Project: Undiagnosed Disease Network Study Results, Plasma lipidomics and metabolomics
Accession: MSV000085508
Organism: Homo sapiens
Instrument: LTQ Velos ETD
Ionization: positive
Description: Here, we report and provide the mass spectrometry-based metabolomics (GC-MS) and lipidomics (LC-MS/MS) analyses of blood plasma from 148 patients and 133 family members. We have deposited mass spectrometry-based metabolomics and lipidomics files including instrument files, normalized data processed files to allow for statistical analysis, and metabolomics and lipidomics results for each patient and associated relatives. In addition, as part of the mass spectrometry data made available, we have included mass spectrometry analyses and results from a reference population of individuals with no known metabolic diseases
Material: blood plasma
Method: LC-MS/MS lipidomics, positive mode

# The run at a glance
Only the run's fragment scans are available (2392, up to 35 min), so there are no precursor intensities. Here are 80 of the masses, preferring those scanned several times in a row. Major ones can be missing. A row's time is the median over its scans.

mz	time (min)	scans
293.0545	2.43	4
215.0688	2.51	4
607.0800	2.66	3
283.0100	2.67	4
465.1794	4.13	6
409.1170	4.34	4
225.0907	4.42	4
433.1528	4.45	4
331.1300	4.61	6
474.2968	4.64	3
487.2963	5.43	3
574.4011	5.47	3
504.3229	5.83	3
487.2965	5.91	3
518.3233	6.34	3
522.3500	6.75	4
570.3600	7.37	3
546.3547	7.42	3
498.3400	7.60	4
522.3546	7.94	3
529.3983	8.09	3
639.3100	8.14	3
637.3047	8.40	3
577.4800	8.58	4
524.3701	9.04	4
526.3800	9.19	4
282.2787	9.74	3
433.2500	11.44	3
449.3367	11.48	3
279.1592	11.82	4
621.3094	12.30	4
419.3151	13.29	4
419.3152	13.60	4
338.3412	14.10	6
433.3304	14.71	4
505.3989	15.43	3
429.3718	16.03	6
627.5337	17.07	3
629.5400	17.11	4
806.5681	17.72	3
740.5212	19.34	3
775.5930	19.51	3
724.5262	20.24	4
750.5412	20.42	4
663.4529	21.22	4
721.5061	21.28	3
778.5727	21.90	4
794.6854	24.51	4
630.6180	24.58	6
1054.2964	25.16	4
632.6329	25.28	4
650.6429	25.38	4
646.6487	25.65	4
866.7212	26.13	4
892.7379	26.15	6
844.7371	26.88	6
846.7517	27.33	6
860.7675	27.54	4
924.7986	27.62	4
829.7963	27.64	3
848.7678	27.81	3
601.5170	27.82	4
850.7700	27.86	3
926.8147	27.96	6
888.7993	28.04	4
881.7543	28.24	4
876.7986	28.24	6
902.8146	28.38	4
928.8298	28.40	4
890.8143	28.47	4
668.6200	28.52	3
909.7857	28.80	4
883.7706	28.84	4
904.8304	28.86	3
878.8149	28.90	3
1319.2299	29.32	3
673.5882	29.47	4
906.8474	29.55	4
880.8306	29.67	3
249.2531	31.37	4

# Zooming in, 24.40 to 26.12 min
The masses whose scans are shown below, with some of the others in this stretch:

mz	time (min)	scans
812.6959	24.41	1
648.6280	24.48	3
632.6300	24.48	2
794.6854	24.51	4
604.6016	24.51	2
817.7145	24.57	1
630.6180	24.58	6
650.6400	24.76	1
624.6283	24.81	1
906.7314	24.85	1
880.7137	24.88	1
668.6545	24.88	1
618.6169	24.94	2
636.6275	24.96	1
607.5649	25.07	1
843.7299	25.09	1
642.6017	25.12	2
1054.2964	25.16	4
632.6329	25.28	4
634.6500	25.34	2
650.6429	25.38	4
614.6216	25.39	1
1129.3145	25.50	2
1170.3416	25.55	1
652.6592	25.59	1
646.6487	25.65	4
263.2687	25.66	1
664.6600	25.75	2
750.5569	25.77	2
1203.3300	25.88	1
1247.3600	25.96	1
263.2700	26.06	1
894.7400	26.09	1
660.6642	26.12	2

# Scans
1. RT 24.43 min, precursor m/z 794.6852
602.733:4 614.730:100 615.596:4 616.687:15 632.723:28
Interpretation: Ion formula C48H92NO7+; adduct and structure open. This scan alone may not settle the call. Much of the strong signal is not assigned to this ion.

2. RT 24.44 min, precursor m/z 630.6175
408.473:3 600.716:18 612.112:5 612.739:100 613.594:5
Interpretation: Ion formula C42H80NO2+; adduct and structure open. This scan alone may not settle the call. Much of the strong signal is not assigned to this ion.

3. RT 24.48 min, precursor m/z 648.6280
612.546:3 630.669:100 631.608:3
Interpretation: Ion formula C42H82NO3+; adduct and structure open. This scan alone may not settle the call. Much of the strong signal is not assigned to this ion.

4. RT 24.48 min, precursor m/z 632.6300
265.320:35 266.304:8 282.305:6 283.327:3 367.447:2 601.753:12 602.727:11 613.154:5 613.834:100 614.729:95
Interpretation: Ion formula C42H82NO2+; adduct and structure open. This scan alone may not settle the call. Much of the strong signal is not assigned to this ion.

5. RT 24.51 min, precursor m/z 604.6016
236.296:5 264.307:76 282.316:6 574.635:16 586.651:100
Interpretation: Ion formula C40H78NO2+; adduct and structure open. This scan alone may not settle the call. Much of the strong signal is not assigned to this ion.

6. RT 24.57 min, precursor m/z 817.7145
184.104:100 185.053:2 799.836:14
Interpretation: Ion formula C47H98N2O6P+; adduct and structure open. This scan alone may not settle the call. Much of the strong signal is not assigned to this ion.

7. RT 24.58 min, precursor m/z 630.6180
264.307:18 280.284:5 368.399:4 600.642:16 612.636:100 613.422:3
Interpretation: Ion formula C42H80NO2+; adduct and structure open. This scan alone may not settle the call. Much of the strong signal is not assigned to this ion.

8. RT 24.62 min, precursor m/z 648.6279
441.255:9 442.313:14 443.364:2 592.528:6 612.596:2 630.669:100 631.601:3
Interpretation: Ion formula C42H82NO3+; adduct and structure open. This scan alone may not settle the call.

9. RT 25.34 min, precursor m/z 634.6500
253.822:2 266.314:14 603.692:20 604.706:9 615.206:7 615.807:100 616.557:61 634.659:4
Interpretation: Reads as inorganic or metal-containing ion. (p = 0.65)

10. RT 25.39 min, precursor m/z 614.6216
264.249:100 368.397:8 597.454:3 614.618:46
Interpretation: Best ion formula, uncertain: C42H80NO+. This ion alone may not settle the call. Much of the strong signal is not assigned to this ion.

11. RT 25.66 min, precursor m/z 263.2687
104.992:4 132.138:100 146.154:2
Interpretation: Best ion formula, uncertain: C14H35N2O2+. (p = 0.74).
Peak assignments:
132.138 C7H18NO+ (loss of C7H17NO)

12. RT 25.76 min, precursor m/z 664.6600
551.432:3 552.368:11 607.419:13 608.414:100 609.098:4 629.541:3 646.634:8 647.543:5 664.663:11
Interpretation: Ion formula C43H86NO3+; adduct and structure open. This scan alone may not settle the call. Much of the strong signal is not assigned to this ion.

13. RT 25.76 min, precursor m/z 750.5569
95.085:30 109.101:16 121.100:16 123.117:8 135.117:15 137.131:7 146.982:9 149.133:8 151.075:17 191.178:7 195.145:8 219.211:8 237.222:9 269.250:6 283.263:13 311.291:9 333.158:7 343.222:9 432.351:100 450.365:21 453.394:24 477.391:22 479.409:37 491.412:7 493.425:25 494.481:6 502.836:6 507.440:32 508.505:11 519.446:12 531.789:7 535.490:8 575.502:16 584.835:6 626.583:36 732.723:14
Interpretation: Small ions: 149.133 C11H17+, 135.117 C10H15+, 123.117 C9H15+, 121.100 C9H13+, 109.101 C8H13+, 95.085 C7H11+.

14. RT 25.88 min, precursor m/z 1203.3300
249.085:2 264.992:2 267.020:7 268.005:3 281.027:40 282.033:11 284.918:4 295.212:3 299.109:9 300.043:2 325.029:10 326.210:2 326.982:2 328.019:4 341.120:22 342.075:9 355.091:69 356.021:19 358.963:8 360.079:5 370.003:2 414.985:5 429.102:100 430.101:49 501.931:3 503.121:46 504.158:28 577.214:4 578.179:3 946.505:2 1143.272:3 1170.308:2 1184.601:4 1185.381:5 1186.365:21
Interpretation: Reads as siloxane background ion. This scan alone may not settle the call. (p = 0.93)

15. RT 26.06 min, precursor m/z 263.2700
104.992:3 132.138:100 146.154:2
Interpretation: Best ion formula, uncertain: C14H35N2O2+. (p = 0.74).
Peak assignments:
132.138 C7H18NO+ (loss of C7H17NO)

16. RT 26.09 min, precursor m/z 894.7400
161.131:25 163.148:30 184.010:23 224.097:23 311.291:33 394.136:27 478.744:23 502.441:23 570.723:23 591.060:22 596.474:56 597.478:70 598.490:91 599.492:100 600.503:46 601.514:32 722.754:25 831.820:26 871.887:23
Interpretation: Best ion formula, uncertain: C57H98NO6+. The selected precursor is its M+2 isotope peak.

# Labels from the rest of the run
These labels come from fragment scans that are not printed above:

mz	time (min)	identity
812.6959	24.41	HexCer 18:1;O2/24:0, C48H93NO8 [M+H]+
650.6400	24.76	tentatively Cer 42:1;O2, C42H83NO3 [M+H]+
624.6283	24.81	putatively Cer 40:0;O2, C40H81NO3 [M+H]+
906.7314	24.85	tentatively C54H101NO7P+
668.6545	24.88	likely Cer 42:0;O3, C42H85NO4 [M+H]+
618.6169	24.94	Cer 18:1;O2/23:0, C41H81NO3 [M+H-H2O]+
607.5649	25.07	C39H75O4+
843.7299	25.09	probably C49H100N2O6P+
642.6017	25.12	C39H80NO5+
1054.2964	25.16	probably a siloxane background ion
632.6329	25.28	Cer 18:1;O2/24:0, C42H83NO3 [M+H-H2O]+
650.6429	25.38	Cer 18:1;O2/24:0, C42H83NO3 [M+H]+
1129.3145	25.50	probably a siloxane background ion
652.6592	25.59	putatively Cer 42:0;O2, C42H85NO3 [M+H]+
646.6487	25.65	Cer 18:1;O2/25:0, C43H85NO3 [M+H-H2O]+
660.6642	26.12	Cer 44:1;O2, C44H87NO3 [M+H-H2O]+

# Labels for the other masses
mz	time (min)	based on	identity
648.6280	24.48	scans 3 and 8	probably C42H82NO3+ (the spectrum may be mixed)
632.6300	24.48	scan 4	probably C42H82NO2+ (the spectrum may be mixed)
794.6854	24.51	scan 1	probably C48H92NO7+ (the spectrum may be mixed)
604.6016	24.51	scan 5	probably C40H78NO2+ (the spectrum may be mixed)
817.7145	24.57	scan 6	probably C47H98N2O6P+ (the spectrum may be mixed)
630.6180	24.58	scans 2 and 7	probably C42H80NO2+ (the spectrum may be mixed)
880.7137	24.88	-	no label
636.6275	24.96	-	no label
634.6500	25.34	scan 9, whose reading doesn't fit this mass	no label
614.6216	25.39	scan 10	tentatively C42H80NO+ (the spectrum may be mixed)
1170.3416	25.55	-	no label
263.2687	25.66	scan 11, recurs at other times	tentatively C14H35N2O2+ (perhaps background, or a peak's tail)
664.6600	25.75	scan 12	probably C43H86NO3+ (the spectrum may be mixed)
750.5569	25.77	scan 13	no label
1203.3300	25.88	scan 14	probably a siloxane background ion
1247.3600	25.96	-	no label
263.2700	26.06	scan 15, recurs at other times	tentatively C14H35N2O2+ (perhaps background, or a peak's tail)
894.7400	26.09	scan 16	perhaps an isotope peak of C57H98NO6+